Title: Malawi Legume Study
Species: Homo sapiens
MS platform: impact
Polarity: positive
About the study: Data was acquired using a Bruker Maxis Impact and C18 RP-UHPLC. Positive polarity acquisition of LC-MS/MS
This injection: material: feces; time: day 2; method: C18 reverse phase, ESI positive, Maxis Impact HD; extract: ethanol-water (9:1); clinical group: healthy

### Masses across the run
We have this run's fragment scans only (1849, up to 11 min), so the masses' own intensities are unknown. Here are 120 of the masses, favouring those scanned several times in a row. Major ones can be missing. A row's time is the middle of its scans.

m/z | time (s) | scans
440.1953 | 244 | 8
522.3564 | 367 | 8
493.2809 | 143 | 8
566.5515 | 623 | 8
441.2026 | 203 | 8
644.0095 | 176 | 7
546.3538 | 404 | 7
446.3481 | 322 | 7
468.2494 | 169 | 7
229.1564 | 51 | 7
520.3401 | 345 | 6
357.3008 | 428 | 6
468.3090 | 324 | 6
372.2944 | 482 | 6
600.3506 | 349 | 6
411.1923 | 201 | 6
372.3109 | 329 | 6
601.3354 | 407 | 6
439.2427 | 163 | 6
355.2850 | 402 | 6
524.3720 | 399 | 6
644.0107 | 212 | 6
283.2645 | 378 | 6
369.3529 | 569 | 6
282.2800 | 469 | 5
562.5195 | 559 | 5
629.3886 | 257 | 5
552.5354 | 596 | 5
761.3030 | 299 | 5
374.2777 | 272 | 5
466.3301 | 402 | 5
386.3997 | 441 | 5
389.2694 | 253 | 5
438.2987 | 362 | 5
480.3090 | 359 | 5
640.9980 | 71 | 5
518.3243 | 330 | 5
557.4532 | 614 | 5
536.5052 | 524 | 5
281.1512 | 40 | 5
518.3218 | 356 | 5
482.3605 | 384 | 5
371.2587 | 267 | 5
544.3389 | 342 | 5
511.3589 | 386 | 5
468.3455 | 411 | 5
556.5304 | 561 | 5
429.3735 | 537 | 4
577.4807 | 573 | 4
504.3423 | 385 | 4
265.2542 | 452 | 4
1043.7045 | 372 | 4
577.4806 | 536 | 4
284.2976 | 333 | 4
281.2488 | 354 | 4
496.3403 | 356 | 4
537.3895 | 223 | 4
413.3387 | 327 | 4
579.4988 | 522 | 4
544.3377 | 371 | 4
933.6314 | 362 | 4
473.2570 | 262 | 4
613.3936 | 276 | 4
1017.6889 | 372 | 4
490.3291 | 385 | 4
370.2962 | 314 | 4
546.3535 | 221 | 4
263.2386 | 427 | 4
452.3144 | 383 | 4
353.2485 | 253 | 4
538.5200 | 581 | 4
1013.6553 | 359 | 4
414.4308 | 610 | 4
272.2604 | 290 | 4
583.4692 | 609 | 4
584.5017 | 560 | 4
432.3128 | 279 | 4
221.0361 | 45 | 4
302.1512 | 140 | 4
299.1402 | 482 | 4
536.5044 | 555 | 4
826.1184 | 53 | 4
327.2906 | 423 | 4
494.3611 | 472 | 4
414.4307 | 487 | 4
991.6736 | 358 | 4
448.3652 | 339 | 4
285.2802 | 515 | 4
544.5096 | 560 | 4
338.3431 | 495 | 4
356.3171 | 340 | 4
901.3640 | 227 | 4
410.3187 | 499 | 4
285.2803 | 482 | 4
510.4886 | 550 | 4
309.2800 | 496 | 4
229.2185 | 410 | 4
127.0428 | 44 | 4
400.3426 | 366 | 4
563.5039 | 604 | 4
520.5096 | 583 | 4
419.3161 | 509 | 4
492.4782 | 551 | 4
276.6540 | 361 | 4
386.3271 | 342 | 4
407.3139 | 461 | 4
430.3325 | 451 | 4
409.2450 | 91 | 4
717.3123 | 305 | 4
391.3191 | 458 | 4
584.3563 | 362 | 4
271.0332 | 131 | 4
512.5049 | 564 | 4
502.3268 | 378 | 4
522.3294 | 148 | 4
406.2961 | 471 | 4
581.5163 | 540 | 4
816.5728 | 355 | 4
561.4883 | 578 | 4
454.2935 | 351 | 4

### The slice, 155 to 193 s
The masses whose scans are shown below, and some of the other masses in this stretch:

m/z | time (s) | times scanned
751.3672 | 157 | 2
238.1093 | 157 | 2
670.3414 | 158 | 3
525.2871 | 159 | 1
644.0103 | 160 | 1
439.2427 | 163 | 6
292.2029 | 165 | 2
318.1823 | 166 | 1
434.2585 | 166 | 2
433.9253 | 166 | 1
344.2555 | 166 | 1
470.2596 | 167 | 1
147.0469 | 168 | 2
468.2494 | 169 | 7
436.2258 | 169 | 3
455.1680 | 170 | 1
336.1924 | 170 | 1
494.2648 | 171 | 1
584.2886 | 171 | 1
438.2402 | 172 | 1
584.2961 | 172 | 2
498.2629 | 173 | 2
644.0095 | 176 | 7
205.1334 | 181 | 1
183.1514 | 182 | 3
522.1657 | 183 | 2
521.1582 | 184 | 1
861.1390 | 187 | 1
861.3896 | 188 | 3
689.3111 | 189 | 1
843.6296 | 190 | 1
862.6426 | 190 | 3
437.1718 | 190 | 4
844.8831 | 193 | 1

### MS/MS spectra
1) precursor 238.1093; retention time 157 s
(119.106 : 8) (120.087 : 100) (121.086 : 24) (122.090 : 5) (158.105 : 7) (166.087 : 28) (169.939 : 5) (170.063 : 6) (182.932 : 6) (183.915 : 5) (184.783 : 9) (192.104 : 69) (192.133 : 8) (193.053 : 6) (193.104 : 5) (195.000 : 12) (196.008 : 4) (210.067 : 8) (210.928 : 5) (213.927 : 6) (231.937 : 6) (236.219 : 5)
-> Composition C12H16NO4+; not identified further. This scan alone may not settle the call.

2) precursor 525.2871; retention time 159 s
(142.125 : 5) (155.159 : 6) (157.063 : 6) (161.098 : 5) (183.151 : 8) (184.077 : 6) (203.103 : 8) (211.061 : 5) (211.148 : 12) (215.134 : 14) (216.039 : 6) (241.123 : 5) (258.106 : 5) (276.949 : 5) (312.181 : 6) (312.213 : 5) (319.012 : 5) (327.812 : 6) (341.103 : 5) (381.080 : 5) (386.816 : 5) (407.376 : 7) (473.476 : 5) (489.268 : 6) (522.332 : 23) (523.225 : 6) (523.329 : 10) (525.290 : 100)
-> Composition C22H46NaO12+; not identified further. This ion alone may not settle the call.

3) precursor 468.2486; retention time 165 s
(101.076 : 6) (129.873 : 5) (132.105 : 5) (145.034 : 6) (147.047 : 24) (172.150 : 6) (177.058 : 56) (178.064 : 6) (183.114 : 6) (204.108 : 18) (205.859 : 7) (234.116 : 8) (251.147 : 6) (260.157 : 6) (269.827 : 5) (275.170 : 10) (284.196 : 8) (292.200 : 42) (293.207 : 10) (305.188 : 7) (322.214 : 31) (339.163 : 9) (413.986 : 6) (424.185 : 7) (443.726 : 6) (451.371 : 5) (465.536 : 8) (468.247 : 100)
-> [M+H]+ of C26H33N3O5; a weak lead is COc1cc(C=CC(=O)NCCCCNCCCNC(=O)C=Cc2ccc(O)cc2)ccc1O or something close to it.

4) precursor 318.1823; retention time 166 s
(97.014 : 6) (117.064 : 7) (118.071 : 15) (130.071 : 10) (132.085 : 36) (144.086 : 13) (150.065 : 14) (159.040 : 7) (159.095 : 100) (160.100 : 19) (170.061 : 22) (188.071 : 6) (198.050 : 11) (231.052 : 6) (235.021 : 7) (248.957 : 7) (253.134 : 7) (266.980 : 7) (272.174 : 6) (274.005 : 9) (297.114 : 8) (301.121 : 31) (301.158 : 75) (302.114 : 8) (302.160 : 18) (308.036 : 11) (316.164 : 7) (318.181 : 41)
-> Ion C17H24N3O3+, likely [M+H]+ of C17H23N3O3; structure open. Much of the strong signal is not assigned to this ion.

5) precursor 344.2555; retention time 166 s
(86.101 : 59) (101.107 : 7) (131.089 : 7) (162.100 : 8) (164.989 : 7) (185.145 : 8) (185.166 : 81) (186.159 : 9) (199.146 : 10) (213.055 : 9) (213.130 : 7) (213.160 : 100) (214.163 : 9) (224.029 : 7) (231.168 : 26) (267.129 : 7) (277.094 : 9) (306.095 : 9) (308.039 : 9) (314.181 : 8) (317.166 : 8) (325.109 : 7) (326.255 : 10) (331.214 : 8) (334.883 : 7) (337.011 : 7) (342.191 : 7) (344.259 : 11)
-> Best ion formula, uncertain: C17H34N3O4+.
Peak assignments:
- m/z 101.107 C5H13N2+
- m/z 185.166 C10H21N2O+ (C7H13NO3 lost)
- m/z 199.146 C10H19N2O2+ (C7H15NO2 lost)
- m/z 213.160 C11H21N2O2+ (C6H13NO2 lost)
- m/z 344.259 precursor
Ranked candidates for C17H33N3O4 [M+H]+:
- Ile-Val-Ile, CCC(C)C(N)C(=O)NC(C(=O)NC(C(=O)O)C(C)CC)C(C)C: 0.16
- Leu-Val-Ile, CCC(C)C(NC(=O)C(NC(=O)C(N)CC(C)C)C(C)C)C(=O)O: 0.04
- Ile-Val-Leu, CCC(C)C(N)C(=O)NC(C(=O)NC(CC(C)C)C(=O)O)C(C)C: 0.04
- Val-Ile-Ile, CCC(C)C(NC(=O)C(NC(=O)C(N)C(C)C)C(C)CC)C(=O)O: 0.03
- Leu-Val-Leu, CC(C)CC(N)C(=O)NC(C(=O)NC(CC(C)C)C(=O)O)C(C)C: 0.03
- not listed: 0.70

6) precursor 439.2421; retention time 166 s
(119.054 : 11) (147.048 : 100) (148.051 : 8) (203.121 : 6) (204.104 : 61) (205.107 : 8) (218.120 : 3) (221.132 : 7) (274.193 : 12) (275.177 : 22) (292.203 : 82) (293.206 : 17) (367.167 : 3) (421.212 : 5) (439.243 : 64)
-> Composition C25H32N3O4+; not identified further. The selected precursor is its M+1 isotope peak.

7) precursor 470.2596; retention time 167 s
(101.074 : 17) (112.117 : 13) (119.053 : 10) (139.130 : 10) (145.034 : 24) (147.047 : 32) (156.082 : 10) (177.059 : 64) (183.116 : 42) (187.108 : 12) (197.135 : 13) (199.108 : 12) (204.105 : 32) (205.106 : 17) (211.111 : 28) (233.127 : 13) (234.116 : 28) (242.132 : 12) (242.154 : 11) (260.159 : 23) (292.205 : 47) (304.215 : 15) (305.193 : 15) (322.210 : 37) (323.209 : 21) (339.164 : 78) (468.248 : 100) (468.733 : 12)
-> Best ion formula, uncertain: C21H36N5O7+. This scan alone may not settle the call.
Peak assignments:
- m/z 156.082 C11H10N+
- m/z 183.116 C14H15+
- m/z 187.108 C8H15N2O3+
- m/z 197.135 C15H17+
- m/z 199.108 C9H15N2O3+
- m/z 233.127 C8H17N4O4+
- m/z 234.116 C13H16NO3+
- m/z 242.154 C16H20NO+
- m/z 292.205 C16H26N3O2+ (C5H10N2O5 lost)
- m/z 322.210 C12H28N5O5+ (C9H8O2 lost)

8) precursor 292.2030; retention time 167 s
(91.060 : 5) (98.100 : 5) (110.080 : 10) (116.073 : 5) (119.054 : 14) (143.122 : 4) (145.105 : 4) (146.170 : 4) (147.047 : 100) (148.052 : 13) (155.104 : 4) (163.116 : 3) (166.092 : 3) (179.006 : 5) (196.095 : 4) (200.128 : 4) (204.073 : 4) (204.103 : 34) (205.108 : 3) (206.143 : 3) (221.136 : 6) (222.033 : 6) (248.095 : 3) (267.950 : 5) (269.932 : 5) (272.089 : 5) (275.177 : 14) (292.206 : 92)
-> Best ion formula, uncertain: C16H26N3O2+. This scan alone may not settle the call.

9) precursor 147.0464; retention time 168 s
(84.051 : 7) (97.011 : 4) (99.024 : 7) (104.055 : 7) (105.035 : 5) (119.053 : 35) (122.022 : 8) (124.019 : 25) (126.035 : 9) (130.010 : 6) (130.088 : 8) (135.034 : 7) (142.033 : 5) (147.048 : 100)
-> Best ion formula, uncertain: C6H11O2S+. This scan alone may not settle the call.

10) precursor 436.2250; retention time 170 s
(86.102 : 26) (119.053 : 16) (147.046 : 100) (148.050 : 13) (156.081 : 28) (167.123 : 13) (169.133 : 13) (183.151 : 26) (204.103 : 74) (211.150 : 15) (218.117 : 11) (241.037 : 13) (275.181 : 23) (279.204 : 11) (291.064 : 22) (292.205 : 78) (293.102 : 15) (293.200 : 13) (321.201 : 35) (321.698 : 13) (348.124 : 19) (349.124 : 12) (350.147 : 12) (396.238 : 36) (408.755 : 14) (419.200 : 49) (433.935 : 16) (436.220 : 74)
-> Neutral losses: NH3 to 419.200. Ranked ion formulas (unconfirmed): C22H34N3O4S+ 0.25; C20H35N3NaO4S+ 0.17.

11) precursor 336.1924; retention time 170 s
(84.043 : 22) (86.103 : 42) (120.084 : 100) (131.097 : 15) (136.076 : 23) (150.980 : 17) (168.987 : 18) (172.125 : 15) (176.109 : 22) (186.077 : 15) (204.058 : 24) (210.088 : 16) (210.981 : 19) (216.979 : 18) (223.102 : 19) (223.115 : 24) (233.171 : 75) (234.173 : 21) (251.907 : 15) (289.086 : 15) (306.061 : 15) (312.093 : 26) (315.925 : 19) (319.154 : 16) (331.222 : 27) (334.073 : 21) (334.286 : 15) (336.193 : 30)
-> Best ion formula, uncertain: C17H26N3O4+. This scan alone may not settle the call. Much of the strong signal is not assigned to this ion.

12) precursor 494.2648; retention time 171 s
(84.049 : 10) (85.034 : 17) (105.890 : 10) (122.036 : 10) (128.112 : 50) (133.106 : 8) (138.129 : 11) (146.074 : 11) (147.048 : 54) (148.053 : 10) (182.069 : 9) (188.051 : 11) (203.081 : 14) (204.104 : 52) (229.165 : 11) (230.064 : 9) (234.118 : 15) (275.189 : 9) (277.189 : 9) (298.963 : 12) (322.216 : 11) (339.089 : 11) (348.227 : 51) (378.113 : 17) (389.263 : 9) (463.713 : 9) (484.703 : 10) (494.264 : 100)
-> Best ion formula, uncertain: C28H36N3O5+. This scan alone may not settle the call.

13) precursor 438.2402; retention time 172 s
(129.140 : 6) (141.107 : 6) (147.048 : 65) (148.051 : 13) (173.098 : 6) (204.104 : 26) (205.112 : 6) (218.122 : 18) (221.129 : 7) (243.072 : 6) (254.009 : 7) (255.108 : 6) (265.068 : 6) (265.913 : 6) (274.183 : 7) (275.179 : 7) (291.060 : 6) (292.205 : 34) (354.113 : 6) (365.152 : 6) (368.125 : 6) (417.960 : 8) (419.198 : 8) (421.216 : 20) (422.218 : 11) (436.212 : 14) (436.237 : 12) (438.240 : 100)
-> Composition C25H32N3O4+; not identified further.

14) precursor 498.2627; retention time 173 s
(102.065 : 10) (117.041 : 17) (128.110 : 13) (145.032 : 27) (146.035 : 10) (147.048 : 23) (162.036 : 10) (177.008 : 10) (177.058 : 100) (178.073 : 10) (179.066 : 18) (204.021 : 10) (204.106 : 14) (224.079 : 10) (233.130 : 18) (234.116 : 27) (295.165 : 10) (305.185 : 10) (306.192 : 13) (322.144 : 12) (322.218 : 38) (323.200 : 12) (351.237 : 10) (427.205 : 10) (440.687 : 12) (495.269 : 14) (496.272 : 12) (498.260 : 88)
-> [M+H]+ of C27H35N3O6; probably Di-feruloyl-spermidine, COc1cc(C=CC(=O)NCCCCNCCCNC(=O)C=Cc2ccc(O)c(OC)c2)ccc1O or a near isomer.
Peak assignments:
- m/z 102.065 C3H8N3O+
- m/z 178.073 C6H12NO5+
- m/z 179.066 C5H11N2O5+
- m/z 233.130 C13H17N2O2+
- m/z 295.165 C15H23N2O4+
- m/z 306.192 C14H28NO6+ (C13H8N2 lost)
- m/z 322.218 C22H28NO+ (C5H8N2O5 lost)
- m/z 351.237 C24H31O2+ (C3H5N3O4 lost)
- m/z 427.205 C27H27N2O3+
- m/z 498.260 precursor
Ranked candidates for C27H35N3O6 [M+H]+:
- Di-feruloyl-spermidine, COc1cc(C=CC(=O)NCCCCNCCCNC(=O)C=Cc2ccc(O)c(OC)c2)ccc1O: 0.46
- COc1cc(C=CC(=O)NCCCCN(CCCN)C(=O)C=Cc2ccc(O)c(OC)c2)ccc1O: 0.05
- COc1cc(C=CC(=O)NCCCN(CCCCN)C(=O)C=Cc2ccc(O)c(OC)c2)ccc1O: 0.04
- COc1cc(C=CC(=O)N(CCCCNCCCN)C(=O)C=Cc2ccc(O)c(OC)c2)ccc1O: 0.03
- not listed: 0.42

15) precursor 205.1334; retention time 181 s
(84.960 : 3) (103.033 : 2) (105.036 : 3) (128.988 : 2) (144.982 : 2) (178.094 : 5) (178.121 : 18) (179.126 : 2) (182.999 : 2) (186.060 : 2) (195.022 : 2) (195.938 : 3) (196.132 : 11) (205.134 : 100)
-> Best ion formula, uncertain: C10H18N2NaO+. This scan alone may not settle the call.

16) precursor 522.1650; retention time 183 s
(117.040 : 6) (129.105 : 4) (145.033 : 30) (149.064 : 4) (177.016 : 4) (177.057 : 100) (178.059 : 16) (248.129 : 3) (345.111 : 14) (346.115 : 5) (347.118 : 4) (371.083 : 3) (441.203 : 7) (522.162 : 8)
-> Best ion formula, uncertain: C24H29N2O9S+. The selected precursor is its M+1 isotope peak.

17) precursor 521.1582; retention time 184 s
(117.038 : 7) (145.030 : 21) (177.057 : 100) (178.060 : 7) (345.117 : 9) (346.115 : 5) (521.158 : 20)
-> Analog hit: Diferuloyl putrescine | COc1cc(C=CC(=O)NCCCCNC(=O)C=Cc2ccc(O)c(OC)c2)ccc1O | [M+H]+ | delta +79.9568 | +O3S. Ion C24H29N2O9S+, neutral C24H28N2O9S. The formula is firmer than the structure.
Peak assignments:
- m/z 117.038 C5H9OS+
- m/z 145.030 C9H5O2+
- m/z 177.057 C7H13O3S+
- m/z 521.158 precursor

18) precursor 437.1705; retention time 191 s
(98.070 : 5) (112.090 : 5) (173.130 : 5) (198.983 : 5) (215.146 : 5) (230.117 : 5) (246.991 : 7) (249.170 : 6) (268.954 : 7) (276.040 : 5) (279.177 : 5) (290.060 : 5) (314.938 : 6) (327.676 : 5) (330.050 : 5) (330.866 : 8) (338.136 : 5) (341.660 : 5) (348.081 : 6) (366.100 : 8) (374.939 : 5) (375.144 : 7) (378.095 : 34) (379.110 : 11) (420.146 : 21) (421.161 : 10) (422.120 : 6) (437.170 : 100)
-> Best ion formula, uncertain: C24H25N2O6+. This scan alone may not settle the call.

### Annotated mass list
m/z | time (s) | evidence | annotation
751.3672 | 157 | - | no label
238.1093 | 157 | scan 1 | probably C12H16NO4+
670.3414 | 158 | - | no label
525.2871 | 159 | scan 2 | probably C22H46NaO12+
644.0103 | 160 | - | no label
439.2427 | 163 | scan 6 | perhaps an isotope peak of C25H32N3O4+
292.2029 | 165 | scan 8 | tentatively C16H26N3O2+
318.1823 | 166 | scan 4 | probably C17H23N3O3 [M+H]+ (the spectrum may be mixed)
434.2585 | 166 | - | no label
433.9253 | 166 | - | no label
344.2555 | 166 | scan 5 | tentatively C17H34N3O4+
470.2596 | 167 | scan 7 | tentatively C21H36N5O7+
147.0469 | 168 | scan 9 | tentatively C6H11O2S+
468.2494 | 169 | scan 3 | tentatively COc1cc(C=CC(=O)NCCCCNCCCNC(=O)C=Cc2ccc(O)cc2)ccc1O or an isomer, C26H33N3O5 [M+H]+
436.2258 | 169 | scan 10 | no label
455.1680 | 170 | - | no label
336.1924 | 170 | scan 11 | tentatively C17H26N3O4+ (the spectrum may be mixed)
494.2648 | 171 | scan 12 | tentatively C28H36N3O5+
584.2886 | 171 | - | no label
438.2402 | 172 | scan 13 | probably C25H32N3O4+
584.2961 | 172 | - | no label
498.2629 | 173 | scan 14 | likely Di-feruloyl-spermidine or an isomer, C27H35N3O6 [M+H]+
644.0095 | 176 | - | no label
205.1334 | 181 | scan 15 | tentatively C10H18N2NaO+
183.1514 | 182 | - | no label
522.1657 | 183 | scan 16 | perhaps an isotope peak of C24H29N2O9S+
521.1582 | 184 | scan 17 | probably C24H28N2O9S [M+H]+
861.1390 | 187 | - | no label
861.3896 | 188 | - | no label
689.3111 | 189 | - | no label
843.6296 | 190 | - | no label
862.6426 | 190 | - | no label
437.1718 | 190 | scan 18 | tentatively C24H25N2O6+
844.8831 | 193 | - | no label